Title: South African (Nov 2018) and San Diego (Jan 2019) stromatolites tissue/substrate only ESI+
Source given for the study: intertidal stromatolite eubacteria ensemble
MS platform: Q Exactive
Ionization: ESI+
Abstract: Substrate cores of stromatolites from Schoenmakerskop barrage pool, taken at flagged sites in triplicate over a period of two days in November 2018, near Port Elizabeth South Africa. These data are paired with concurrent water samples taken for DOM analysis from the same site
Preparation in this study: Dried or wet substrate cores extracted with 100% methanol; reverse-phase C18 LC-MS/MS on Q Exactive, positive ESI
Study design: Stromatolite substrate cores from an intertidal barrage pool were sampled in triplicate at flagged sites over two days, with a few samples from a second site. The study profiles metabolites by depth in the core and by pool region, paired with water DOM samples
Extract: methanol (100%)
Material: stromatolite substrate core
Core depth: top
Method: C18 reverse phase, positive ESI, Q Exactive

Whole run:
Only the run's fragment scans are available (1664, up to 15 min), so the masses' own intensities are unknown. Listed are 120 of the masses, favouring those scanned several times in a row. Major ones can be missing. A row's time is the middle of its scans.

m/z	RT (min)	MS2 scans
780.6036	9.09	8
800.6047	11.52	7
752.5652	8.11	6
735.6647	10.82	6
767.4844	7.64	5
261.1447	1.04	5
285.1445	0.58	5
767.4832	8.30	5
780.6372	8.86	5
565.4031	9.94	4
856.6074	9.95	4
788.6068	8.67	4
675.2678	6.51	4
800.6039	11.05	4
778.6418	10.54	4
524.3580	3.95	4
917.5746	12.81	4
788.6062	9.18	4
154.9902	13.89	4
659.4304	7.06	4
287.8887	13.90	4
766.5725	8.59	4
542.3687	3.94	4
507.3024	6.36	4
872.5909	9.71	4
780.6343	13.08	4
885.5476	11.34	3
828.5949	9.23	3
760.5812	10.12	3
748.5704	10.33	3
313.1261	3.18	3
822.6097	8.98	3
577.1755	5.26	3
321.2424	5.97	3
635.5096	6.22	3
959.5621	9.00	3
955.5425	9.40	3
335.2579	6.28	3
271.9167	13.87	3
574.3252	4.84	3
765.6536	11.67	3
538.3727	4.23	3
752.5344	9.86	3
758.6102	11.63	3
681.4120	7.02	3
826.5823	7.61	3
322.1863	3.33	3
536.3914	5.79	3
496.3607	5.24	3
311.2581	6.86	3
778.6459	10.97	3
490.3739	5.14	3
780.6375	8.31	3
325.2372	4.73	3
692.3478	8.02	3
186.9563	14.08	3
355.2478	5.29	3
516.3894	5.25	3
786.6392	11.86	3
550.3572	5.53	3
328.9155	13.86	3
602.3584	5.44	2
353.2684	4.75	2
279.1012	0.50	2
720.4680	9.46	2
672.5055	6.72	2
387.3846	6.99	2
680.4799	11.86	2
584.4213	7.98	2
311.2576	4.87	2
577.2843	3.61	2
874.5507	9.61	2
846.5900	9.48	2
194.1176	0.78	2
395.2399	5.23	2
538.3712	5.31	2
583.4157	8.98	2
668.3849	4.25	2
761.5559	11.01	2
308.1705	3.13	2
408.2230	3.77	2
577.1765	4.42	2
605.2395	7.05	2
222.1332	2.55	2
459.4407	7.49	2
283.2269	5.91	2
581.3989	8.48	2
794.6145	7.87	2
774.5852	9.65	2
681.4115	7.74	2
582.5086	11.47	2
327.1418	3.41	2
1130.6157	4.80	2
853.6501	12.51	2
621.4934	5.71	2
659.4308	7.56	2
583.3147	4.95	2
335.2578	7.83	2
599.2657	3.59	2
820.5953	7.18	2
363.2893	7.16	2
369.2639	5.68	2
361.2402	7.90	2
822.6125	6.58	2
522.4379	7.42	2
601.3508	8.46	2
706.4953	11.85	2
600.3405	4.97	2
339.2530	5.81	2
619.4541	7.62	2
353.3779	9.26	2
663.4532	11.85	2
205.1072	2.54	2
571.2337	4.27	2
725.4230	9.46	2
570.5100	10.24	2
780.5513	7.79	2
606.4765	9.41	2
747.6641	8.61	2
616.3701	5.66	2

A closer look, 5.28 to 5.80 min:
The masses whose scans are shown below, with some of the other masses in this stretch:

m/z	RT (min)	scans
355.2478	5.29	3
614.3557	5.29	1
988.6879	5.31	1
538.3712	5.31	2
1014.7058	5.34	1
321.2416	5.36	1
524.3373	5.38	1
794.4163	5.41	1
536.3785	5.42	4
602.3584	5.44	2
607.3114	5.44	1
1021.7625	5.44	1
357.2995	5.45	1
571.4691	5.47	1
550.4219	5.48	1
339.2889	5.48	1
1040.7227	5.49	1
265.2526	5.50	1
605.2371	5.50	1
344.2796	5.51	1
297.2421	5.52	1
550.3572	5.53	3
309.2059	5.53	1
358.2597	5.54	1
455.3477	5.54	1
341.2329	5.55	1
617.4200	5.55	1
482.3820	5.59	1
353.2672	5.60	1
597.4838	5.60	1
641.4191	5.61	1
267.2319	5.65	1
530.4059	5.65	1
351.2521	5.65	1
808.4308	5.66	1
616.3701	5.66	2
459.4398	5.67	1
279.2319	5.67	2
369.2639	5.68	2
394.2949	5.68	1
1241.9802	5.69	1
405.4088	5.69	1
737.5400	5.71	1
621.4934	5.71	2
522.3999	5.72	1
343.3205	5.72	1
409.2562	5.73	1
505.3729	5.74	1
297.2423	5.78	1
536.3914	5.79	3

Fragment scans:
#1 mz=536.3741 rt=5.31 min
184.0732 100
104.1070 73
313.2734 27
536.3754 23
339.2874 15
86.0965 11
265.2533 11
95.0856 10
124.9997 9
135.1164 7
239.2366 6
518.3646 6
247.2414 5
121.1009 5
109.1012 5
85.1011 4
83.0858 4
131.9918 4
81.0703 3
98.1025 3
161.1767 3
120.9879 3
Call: Low-mass fragments fit 135.1164 C10H15+, 121.1009 C9H13+, 104.1070 C5H14NO+, 95.0856 C7H11+, 86.0965 C5H12N+. Possible markers: 104.1070 (choline).

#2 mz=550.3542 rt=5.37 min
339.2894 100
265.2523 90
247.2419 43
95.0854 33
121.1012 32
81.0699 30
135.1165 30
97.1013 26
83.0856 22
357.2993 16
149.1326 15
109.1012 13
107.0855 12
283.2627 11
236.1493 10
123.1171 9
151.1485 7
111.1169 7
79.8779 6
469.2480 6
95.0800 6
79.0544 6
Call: Tentative formulas, best first: C34H48NO5+ 0.21. Low-mass fragments fit 151.1485 C11H19+, 149.1326 C11H17+, 135.1165 C10H15+, 123.1171 C9H15+, 121.1012 C9H13+, 111.1169 C8H15+, 109.1012 C8H13+, 107.0855 C8H11+, 97.1013 C7H13+, 95.0854 C7H11+, 83.0856 C6H11+, 81.0699 C6H9+, 79.0544 C6H7+.

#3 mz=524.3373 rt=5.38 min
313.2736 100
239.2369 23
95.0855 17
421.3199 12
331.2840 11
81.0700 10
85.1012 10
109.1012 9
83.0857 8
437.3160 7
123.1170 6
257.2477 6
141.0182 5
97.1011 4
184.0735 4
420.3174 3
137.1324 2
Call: Tentative formulas, best first: C32H46NO5+ 0.82. Under C32H46NO5+: assigned ions: 331.2840 C19H39O4+, 313.2736 C19H37O3+, 257.2477 C16H33O2+, 239.2369 C16H31O+, 141.0182 C6H5O4+, 123.1170 C9H15+, 109.1012 C8H13+, 97.1011 C7H13+, 95.0855 C7H11+, 85.1012 C6H13+, 83.0857 C6H11+, 81.0700 C6H9+.

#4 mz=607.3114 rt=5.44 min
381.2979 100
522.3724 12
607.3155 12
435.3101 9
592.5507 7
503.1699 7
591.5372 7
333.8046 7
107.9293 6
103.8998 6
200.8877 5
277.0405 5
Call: A weak lead: SQMG 18:0, C27H52O11S, [M+Na]+. This ion alone may not settle the call.
Annotated peaks:
607.3155 C27H52NaO11S+ (precursor)
435.3101 C26H43O5+
381.2979 C21H42NaO4+

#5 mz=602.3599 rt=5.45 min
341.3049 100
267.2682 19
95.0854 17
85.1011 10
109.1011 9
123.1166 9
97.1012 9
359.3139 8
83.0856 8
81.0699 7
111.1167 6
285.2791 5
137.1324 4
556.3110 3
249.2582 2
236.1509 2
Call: Comes out with scan 4, and the two masses fit one molecule, C27H52O11S, as [M+Na]+ there and [M+NH4]+ here. A weak lead: SQMG 18:0, C27H52O11S, [M+NH4]+.
Annotated peaks:
341.3049 C21H41O3+
285.2791 C18H37O2+
267.2682 C18H35O+
123.1166 C9H15+
111.1167 C8H15+
109.1011 C8H13+
97.1012 C7H13+
95.0854 C7H11+
85.1011 C6H13+
83.0856 C6H11+
81.0699 C6H9+

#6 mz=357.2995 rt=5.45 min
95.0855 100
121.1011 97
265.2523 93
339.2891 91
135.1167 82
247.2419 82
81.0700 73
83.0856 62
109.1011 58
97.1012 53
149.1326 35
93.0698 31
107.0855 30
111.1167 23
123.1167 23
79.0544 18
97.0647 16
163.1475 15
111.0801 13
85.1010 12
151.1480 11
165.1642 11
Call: Lipid MG 18:1 (C21H40O4, [M+H]+), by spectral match. Belongs to monoacylglycerol.
Annotated peaks:
339.2891 C21H39O3+ loss of H2O
265.2523 C18H33O+ loss of C3H8O3
247.2419 C18H31+
165.1642 C12H21+ loss of C9H20O4
163.1475 C12H19+
151.1480 C11H19+
149.1326 C11H17+
135.1167 C10H15+
123.1167 C9H15+
121.1011 C9H13+
111.1167 C8H15+
111.0801 C7H11O+
109.1011 C8H13+
107.0855 C8H11+
97.1012 C7H13+
97.0647 C6H9O+
95.0855 C7H11+
93.0698 C7H9+
85.1010 C6H13+
83.0856 C6H11+
81.0700 C6H9+

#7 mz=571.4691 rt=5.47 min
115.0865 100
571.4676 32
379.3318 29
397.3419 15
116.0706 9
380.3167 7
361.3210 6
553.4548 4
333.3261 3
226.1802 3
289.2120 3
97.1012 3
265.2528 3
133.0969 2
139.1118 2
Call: C32H63N2O6+; most likely C32H62N2O6 as [M+H]+. No structure assigned. Class: Carboxylic acids and derivatives.
Annotated peaks:
571.4676 C32H63N2O6+ (precursor)
397.3419 C23H45N2O3+ loss of C9H18O3
380.3167 C23H42NO3+ loss of C9H21NO3
379.3318 C23H43N2O2+ loss of C9H20O4
116.0706 C5H10NO2+
115.0865 C5H11N2O+

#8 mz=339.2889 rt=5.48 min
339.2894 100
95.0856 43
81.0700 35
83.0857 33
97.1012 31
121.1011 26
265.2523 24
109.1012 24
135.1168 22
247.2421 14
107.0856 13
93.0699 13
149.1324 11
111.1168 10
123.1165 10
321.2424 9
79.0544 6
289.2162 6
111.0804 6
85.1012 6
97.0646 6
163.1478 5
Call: Appears at about the same time as scan 6, and the two masses fit one molecule, C21H40O4, as [M+H]+ there and [M+H-H2O]+ here. That would make the ion C21H39O3+.
Annotated peaks:
339.2894 C21H39O3+ (precursor)
265.2523 C18H33O+ loss of C3H6O2
247.2421 C18H31+ loss of C3H8O3
163.1478 C12H19+ loss of C9H20O3
149.1324 C11H17+ loss of C10H22O3
135.1168 C10H15+
123.1165 C9H15+
121.1011 C9H13+
111.1168 C8H15+
111.0804 C7H11O+
109.1012 C8H13+
107.0856 C8H11+
97.1012 C7H13+
97.0646 C6H9O+
95.0856 C7H11+
93.0699 C7H9+
85.1012 C6H13+
83.0857 C6H11+
81.0700 C6H9+
79.0544 C6H7+

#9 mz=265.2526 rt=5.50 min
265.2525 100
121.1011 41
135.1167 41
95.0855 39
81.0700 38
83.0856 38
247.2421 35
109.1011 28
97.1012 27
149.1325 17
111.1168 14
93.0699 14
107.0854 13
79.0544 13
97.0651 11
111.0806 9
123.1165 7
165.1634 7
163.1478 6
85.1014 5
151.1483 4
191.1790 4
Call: Composition C18H33O+; not identified further.
Annotated peaks:
265.2525 C18H33O+ (precursor)
247.2421 C18H31+ loss of H2O
191.1790 C14H23+ loss of C4H10O
165.1634 C12H21+ loss of C6H12O
163.1478 C12H19+ loss of C6H14O
151.1483 C11H19+ loss of C7H14O
149.1325 C11H17+ loss of C7H16O
135.1167 C10H15+ loss of C8H18O
123.1165 C9H15+ loss of C9H18O
121.1011 C9H13+ loss of C9H20O
111.1168 C8H15+ loss of C10H18O
111.0806 C7H11O+ loss of C11H22
109.1011 C8H13+ loss of C10H20O
107.0854 C8H11+ loss of C10H22O
97.1012 C7H13+ loss of C11H20O
97.0651 C6H9O+ loss of C12H24
95.0855 C7H11+ loss of C11H22O
93.0699 C7H9+ loss of C11H24O
85.1014 C6H13+ loss of C12H20O
83.0856 C6H11+ loss of C12H22O
81.0700 C6H9+ loss of C12H24O
79.0544 C6H7+ loss of C12H26O

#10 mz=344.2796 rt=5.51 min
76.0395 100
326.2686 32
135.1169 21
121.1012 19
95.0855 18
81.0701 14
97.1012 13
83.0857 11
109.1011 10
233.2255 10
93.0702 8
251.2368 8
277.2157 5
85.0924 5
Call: Composition C19H38NO4+; not identified further. Class: Carboxylic acids and derivatives.
Annotated peaks:
326.2686 C19H36NO3+ loss of H2O
277.2157 C18H29O2+
251.2368 C17H31O+ loss of C2H7NO3
233.2255 C17H29+
135.1169 C10H15+
121.1012 C9H13+
109.1011 C8H13+
97.1012 C7H13+
95.0855 C7H11+
93.0702 C7H9+
83.0857 C6H11+
81.0701 C6H9+
76.0395 C2H6NO2+

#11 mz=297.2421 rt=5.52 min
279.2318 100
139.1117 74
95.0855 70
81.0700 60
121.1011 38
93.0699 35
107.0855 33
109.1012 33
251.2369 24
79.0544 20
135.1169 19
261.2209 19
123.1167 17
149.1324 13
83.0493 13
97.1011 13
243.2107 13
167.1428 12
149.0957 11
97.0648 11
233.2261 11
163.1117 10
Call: Likely the lipid FA 18:2;O (C18H32O3, [M+H]+).
Annotated peaks:
279.2318 C18H31O2+ loss of H2O
261.2209 C18H29O+ loss of 2 H2O
251.2369 C17H31O+ loss of CH2O2
243.2107 C18H27+ loss of 3 H2O
233.2261 C17H29+ loss of CH2O2 + H2O
167.1428 C11H19O+ loss of C7H14O2
163.1117 C11H15O+
149.1324 C11H17+ loss of C7H16O3
149.0957 C10H13O+
139.1117 C9H15O+ loss of C9H18O2
135.1169 C10H15+ loss of C8H18O3
123.1167 C9H15+ loss of C9H18O3
121.1011 C9H13+ loss of C9H20O3
109.1012 C8H13+ loss of C10H20O3
107.0855 C8H11+ loss of C10H22O3
97.1011 C7H13+
97.0648 C6H9O+
95.0855 C7H11+
93.0699 C7H9+
83.0493 C5H7O+
81.0700 C6H9+
79.0544 C6H7+

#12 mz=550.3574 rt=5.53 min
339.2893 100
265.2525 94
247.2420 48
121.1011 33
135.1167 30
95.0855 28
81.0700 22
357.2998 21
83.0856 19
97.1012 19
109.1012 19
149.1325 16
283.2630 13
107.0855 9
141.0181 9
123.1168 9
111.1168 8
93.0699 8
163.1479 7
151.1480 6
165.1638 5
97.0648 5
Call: C27H52NO10+; most likely C27H48O10 as [M+NH4]+. No structure assigned.
Annotated peaks:
357.2998 C21H41O4+ loss of C6H11NO6
339.2893 C21H39O3+
283.2630 C18H35O2+
265.2525 C18H33O+
247.2420 C18H31+
165.1638 C12H21+
163.1479 C12H19+
151.1480 C11H19+
149.1325 C11H17+
141.0181 C6H5O4+
135.1167 C10H15+
123.1168 C9H15+
121.1011 C9H13+
111.1168 C8H15+
109.1012 C8H13+
107.0855 C8H11+
97.1012 C7H13+
97.0648 C6H9O+
95.0855 C7H11+
93.0699 C7H9+
83.0856 C6H11+
81.0700 C6H9+
Structure candidates for C27H48O10 [M+NH4]+, most likely first:
CCCCCCCCC=CCCCCCCCC(=O)OCC(O)COC1OC(C(=O)O)C(O)C(O)C1O (in silico) (0.06)
CCCCCCCCC=CCCCCCCCC(=O)OCC(CO)OC1OC(C(=O)O)C(O)C(O)C1O (in silico) (0.06)
not listed (0.88)

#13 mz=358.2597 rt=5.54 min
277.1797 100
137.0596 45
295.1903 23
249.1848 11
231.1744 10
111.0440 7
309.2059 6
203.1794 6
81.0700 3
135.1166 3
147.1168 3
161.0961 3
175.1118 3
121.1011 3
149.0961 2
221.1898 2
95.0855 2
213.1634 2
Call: Tentatively COC(=O)CCCCCCCCCCC1(OC)OC(=O)C(C)=C1C or a related isomer (C19H32O5, [M+NH4]+).
Annotated peaks:
309.2059 C18H29O4+
295.1903 C17H27O4+
277.1797 C17H25O3+
249.1848 C16H25O2+
231.1744 C16H23O+
137.0596 C8H9O2+
111.0440 C6H7O2+
Structure candidates for C19H32O5 [M+NH4]+, most likely first:
COC(=O)CCCCCCCCCCC1(OC)OC(=O)C(C)=C1C (0.36)
COC1(OC)CC(=O)C(CCCCCCCCCCO)=C(C)C1=O (0.04)
not listed (0.60)

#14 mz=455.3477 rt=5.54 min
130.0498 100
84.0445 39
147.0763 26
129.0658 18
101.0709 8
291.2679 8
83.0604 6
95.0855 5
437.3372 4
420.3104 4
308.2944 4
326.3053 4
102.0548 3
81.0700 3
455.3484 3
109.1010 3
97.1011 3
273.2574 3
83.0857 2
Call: C25H47N2O5+; most likely C25H46N2O5 as [M+H]+. No structure assigned. Class: Carboxylic acids and derivatives.
Annotated peaks:
455.3484 C25H47N2O5+ (precursor)
291.2679 C20H35O+ loss of C5H12N2O4
147.0763 C5H11N2O3+
130.0498 C5H8NO3+
129.0658 C5H9N2O2+
101.0709 C4H9N2O+
95.0855 C7H11+
84.0445 C4H6NO+
83.0604 C4H7N2+

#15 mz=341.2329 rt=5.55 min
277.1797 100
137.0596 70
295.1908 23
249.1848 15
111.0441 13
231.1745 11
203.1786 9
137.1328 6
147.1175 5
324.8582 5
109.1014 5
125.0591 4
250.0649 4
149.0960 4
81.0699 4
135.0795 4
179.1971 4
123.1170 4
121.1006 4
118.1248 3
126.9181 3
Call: Comes out with scan 13, and together they fit one molecule, C19H32O5, as [M+NH4]+ there and [M+H]+ here. So this ion is probably C19H33O5+.
Annotated peaks:
295.1908 C17H27O4+ loss of C2H6O
277.1797 C17H25O3+
249.1848 C16H25O2+ loss of C3H8O3
231.1745 C16H23O+
203.1786 C15H23+ loss of C4H10O5
149.0960 C10H13O+ loss of C9H20O4
147.1175 C11H15+ loss of C8H18O5
137.1328 C10H17+
137.0596 C8H9O2+
125.0591 C7H9O2+
111.0441 C6H7O2+
109.1014 C8H13+
Structure candidates for C19H32O5 [M+H]+, most likely first:
COC(=O)CCCCCCCCCCC1(OC)OC(=O)C(C)=C1C (0.26)
CCOC(=O)CCCCCCCCCCC1(O)OC(=O)C(C)=C1C (in silico) (0.03)
not listed (0.71)

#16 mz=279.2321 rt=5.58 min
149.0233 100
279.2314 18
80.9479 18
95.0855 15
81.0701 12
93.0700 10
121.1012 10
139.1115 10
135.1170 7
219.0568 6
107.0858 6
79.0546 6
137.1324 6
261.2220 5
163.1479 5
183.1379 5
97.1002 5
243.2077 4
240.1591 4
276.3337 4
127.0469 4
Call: Composition C18H31O2+; not identified further. Much of the strong signal is not assigned to this ion.

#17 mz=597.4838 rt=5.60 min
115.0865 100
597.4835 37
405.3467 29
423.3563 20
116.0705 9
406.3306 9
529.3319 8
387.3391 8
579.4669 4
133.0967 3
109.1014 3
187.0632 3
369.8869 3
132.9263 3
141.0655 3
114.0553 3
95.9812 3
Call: C34H65N2O6+; most likely C34H64N2O6 as [M+H]+. No structure assigned. Class: Carboxylic acids and derivatives.
Annotated peaks:
597.4835 C34H65N2O6+ (precursor)
423.3563 C25H47N2O3+ loss of C9H18O3
406.3306 C25H44NO3+ loss of C9H21NO3
405.3467 C25H45N2O2+ loss of C9H20O4
116.0705 C5H10NO2+
115.0865 C5H11N2O+

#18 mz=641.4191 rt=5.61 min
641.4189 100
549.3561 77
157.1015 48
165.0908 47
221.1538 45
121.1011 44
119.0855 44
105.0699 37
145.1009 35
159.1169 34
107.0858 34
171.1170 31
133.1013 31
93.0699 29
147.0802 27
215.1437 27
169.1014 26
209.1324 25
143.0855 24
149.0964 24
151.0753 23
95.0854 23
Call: Composition C42H57O5+; not identified further. Class: Prenol lipids.
Annotated peaks:
641.4189 C42H57O5+ (precursor)
549.3561 C35H49O5+ loss of C7H8
221.1538 C14H21O2+
215.1437 C15H19O+
209.1324 C16H17+
171.1170 C13H15+
169.1014 C13H13+
165.0908 C10H13O2+
159.1169 C12H15+
157.1015 C12H13+
151.0753 C9H11O2+
149.0964 C10H13O+
147.0802 C10H11O+
145.1009 C11H13+
143.0855 C11H11+
133.1013 C10H13+
121.1011 C9H13+
119.0855 C9H11+
107.0858 C8H11+
105.0699 C8H9+
95.0854 C7H11+
93.0699 C7H9+
Structure candidates for C42H58O6 [M+H-H2O]+, most likely first:
Fucoxanthin, CC(=O)OC1CC(C)(C)C(=C=CC(C)=CC=CC(C)=CC=CC=C(C)C=CC=C(C)C(=O)CC23OC2(C)CC(O)CC3(C)C)C(C)(O)C1 (0.23)
not listed (0.77)

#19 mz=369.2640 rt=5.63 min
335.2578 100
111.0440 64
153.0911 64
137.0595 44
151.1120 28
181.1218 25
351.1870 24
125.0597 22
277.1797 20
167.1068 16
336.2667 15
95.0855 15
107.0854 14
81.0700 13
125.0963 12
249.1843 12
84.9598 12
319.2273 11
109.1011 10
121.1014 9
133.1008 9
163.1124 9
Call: C21H37O5+; most likely C21H36O5 as [M+H]+. No structure assigned.
Annotated peaks:
319.2273 C20H31O3+
249.1843 C16H25O2+ loss of C5H12O3
181.1218 C11H17O2+ loss of C10H20O3
167.1068 C10H15O2+
163.1124 C11H15O+
153.0911 C9H13O2+
151.1120 C10H15O+
137.0595 C8H9O2+
133.1008 C10H13+
125.0963 C8H13O+
125.0597 C7H9O2+
121.1014 C9H13+
111.0440 C6H7O2+
109.1011 C8H13+
107.0854 C8H11+
95.0855 C7H11+
81.0700 C6H9+

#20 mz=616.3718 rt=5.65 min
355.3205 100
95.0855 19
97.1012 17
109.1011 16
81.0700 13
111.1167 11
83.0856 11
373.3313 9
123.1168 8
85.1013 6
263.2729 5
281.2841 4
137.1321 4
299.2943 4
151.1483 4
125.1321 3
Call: Low-mass fragments fit 123.1168 C9H15+, 111.1167 C8H15+, 109.1011 C8H13+, 97.1012 C7H13+, 95.0855 C7H11+, 85.1013 C6H13+, 83.0856 C6H11+, 81.0700 C6H9+.

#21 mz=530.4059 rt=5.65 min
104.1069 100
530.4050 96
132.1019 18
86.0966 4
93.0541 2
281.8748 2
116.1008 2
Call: Composition C29H56NO7+; not identified further.
Annotated peaks:
530.4050 C29H56NO7+ (precursor)
132.1019 C6H14NO2+
104.1069 C5H14NO+
Structure candidates for C29H55NO7 [M+H]+, most likely first:
CCCCCCCCCC=CCCCCCCCC(=O)OCC(O)COC(OCC[N+](C)(C)C)C(=O)[O-] (0.25)
not listed (0.75)

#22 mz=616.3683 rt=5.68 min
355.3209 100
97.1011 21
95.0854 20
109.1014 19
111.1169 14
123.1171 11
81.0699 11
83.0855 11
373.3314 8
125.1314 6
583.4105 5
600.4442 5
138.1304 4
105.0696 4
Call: Tentative formulas, best first: C31H54NO11+ 0.67. Under C31H54NO11+: fragments: 373.3314 C22H45O4+, 355.3209 C22H43O3+, 123.1171 C9H15+, 111.1169 C8H15+, 109.1014 C8H13+, 97.1011 C7H13+, 95.0854 C7H11+, 83.0855 C6H11+, 81.0699 C6H9+.

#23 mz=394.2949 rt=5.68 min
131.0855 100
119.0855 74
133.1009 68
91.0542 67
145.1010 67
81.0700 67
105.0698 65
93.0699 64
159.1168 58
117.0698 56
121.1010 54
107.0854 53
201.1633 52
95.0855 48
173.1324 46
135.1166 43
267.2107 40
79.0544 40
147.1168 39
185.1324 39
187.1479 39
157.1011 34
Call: Composition C23H40NO4+; not identified further.
Annotated peaks:
267.2107 C20H27+
201.1633 C15H21+ loss of C8H19NO4
187.1479 C14H19+
185.1324 C14H17+
173.1324 C13H17+
159.1168 C12H15+
157.1011 C12H13+
147.1168 C11H15+
145.1010 C11H13+
135.1166 C10H15+
133.1009 C10H13+
131.0855 C10H11+
121.1010 C9H13+
119.0855 C9H11+
117.0698 C9H9+
107.0854 C8H11+
105.0698 C8H9+
95.0855 C7H11+
93.0699 C7H9+
91.0542 C7H7+
81.0700 C6H9+
79.0544 C6H7+

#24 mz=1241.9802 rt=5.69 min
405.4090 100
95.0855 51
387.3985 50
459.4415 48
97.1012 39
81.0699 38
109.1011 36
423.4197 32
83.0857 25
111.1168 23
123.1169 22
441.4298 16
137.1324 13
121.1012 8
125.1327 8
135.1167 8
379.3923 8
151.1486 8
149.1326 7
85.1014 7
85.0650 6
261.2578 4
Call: C68H137O18+; most likely C34H68O9 as [2M+H]+. No structure assigned. This ion alone may not settle the call.
Annotated peaks:
459.4415 C28H59O4+
441.4298 C28H57O3+
423.4197 C28H55O2+
405.4090 C28H53O+
387.3985 C28H51+
379.3923 C26H51O+
261.2578 C19H33+
151.1486 C11H19+
149.1326 C11H17+
137.1324 C10H17+
135.1167 C10H15+
125.1327 C9H17+
123.1169 C9H15+
121.1012 C9H13+
111.1168 C8H15+
109.1011 C8H13+
97.1012 C7H13+
95.0855 C7H11+
85.1014 C6H13+
85.0650 C5H9O+
83.0857 C6H11+
81.0699 C6H9+

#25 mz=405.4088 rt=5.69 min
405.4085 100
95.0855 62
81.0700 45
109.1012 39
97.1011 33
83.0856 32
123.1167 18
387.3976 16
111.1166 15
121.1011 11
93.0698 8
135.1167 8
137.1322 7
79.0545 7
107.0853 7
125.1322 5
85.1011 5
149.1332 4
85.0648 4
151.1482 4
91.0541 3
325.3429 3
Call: Composition C28H53O+; not identified further.
Annotated peaks:
405.4085 C28H53O+ (precursor)
387.3976 C28H51+ loss of H2O
151.1482 C11H19+
149.1332 C11H17+
137.1322 C10H17+
135.1167 C10H15+
125.1322 C9H17+
123.1167 C9H15+
121.1011 C9H13+
111.1166 C8H15+
109.1012 C8H13+
107.0853 C8H11+
97.1011 C7H13+
95.0855 C7H11+
93.0698 C7H9+
91.0541 C7H7+
85.1011 C6H13+
85.0648 C5H9O+
83.0856 C6H11+
81.0700 C6H9+
79.0545 C6H7+

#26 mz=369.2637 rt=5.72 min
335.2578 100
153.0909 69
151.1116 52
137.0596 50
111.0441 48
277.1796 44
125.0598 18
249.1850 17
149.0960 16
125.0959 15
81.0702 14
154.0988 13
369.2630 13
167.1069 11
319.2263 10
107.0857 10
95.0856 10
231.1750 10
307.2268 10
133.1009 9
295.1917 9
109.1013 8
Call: C21H37O5+; most likely C21H36O5 as [M+H]+. No structure assigned.
Annotated peaks:
369.2630 C21H37O5+ (precursor)
319.2263 C20H31O3+
307.2268 C19H31O3+ loss of C2H6O2
249.1850 C16H25O2+ loss of C5H12O3
167.1069 C10H15O2+
153.0909 C9H13O2+
151.1116 C10H15O+
149.0960 C10H13O+
137.0596 C8H9O2+
133.1009 C10H13+
125.0959 C8H13O+
125.0598 C7H9O2+
111.0441 C6H7O2+
109.1013 C8H13+
107.0857 C8H11+
95.0856 C7H11+
81.0702 C6H9+

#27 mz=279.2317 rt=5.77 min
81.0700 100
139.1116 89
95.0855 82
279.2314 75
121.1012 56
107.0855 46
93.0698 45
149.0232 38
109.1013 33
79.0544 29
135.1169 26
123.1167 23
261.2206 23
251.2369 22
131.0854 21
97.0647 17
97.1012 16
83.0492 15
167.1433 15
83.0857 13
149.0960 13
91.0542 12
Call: Composition C18H31O2+; not identified further. Class: Fatty Acyls.
Annotated peaks:
279.2314 C18H31O2+ (precursor)
261.2206 C18H29O+ loss of H2O
251.2369 C17H31O+ loss of CO
167.1433 C11H19O+ loss of C7H12O
149.0960 C10H13O+ loss of C8H18O
139.1116 C9H15O+ loss of C9H16O
135.1169 C10H15+ loss of C8H16O2
131.0854 C10H11+
123.1167 C9H15+ loss of C9H16O2
121.1012 C9H13+ loss of C9H18O2
109.1013 C8H13+ loss of C10H18O2
107.0855 C8H11+ loss of C10H20O2
97.1012 C7H13+ loss of C11H18O2
97.0647 C6H9O+ loss of C12H22O
95.0855 C7H11+ loss of C11H20O2
93.0698 C7H9+ loss of C11H22O2
91.0542 C7H7+ loss of C11H24O2
83.0857 C6H11+ loss of C12H20O2
83.0492 C5H7O+ loss of C13H24O
81.0700 C6H9+ loss of C12H22O2
79.0544 C6H7+

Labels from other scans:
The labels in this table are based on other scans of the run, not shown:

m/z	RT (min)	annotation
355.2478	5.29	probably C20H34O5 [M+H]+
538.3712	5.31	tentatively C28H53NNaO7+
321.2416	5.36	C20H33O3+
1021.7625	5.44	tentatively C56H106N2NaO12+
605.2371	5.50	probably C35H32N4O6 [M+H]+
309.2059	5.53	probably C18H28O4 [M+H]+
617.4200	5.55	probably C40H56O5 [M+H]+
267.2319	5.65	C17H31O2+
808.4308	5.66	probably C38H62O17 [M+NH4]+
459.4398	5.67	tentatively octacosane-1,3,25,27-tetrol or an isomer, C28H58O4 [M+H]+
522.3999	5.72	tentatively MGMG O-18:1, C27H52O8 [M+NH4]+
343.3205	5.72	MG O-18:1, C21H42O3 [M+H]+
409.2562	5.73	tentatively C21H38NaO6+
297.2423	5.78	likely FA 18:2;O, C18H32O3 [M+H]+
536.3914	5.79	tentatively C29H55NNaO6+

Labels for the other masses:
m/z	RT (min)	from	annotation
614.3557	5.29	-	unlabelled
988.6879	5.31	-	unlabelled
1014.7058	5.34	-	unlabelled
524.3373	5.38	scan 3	unlabelled
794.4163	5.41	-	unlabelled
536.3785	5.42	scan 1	unlabelled
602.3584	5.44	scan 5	tentatively SQMG 18:0, C27H52O11S [M+NH4]+
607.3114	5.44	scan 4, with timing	probably [M+Na]+ of the molecule that gives 602.3584 (tentatively SQMG 18:0)
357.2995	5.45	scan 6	putatively MG 18:1, C21H40O4 [M+H]+
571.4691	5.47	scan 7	probably C32H62N2O6 [M+H]+
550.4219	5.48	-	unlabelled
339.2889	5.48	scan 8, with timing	probably [M+H-H2O]+ of the molecule that gives 357.2995 (putatively MG 18:1)
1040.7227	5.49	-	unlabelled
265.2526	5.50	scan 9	C18H33O+
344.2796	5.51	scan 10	C19H38NO4+
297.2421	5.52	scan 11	likely FA 18:2;O, C18H32O3 [M+H]+
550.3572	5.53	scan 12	probably C27H48O10 [M+NH4]+
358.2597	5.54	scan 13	tentatively COC(=O)CCCCCCCCCCC1(OC)OC(=O)C(C)=C1C or an isomer, C19H32O5 [M+NH4]+
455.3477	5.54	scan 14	probably C25H46N2O5 [M+H]+
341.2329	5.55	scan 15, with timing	probably [M+H]+ of the molecule that gives 358.2597 (tentatively COC(=O)CCCCCCCCCCC1(OC)OC(=O)C(C)=C1C or an isomer)
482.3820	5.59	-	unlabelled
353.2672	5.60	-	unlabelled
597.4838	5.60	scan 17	probably C34H64N2O6 [M+H]+
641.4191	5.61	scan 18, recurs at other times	C42H57O5+ (perhaps background, or a peak's tail)
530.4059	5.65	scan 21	C29H56NO7+
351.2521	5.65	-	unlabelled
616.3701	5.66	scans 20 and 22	unlabelled
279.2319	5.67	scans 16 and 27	probably C18H31O2+ (the spectrum may be mixed)
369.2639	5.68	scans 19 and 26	probably C21H36O5 [M+H]+
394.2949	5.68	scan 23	C23H40NO4+
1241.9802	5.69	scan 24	probably C34H68O9 [2M+H]+
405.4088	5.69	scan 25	C28H53O+
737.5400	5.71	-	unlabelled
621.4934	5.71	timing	probably [M+H]+ of the molecule that gives 1241.9802 (C34H68O9)
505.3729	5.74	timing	probably [M+H]+ of the molecule that gives 522.3999 (tentatively MGMG O-18:1)

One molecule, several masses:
- At 5.44 min, 2 masses probably come from one molecule, tentatively SQMG 18:0 (C27H52O11S): 602.3584 [M+NH4]+ and 607.3114 [M+Na]+.
- At 5.45 min, 2 masses probably come from one molecule, putatively MG 18:1 (C21H40O4): 357.2995 [M+H]+ and 339.2889 [M+H-H2O]+.
- At 5.54 min, 2 masses probably come from one molecule, tentatively COC(=O)CCCCCCCCCCC1(OC)OC(=O)C(C)=C1C or an isomer (C19H32O5): 358.2597 [M+NH4]+ and 341.2329 [M+H]+.
- At 5.69 min, 2 masses probably come from one molecule, C34H68O9: 1241.9802 [2M+H]+ and 621.4934 [M+H]+.
- At 5.72 min, 2 masses probably come from one molecule, tentatively MGMG O-18:1 (C27H52O8): 522.3999 [M+NH4]+ and 505.3729 [M+H]+.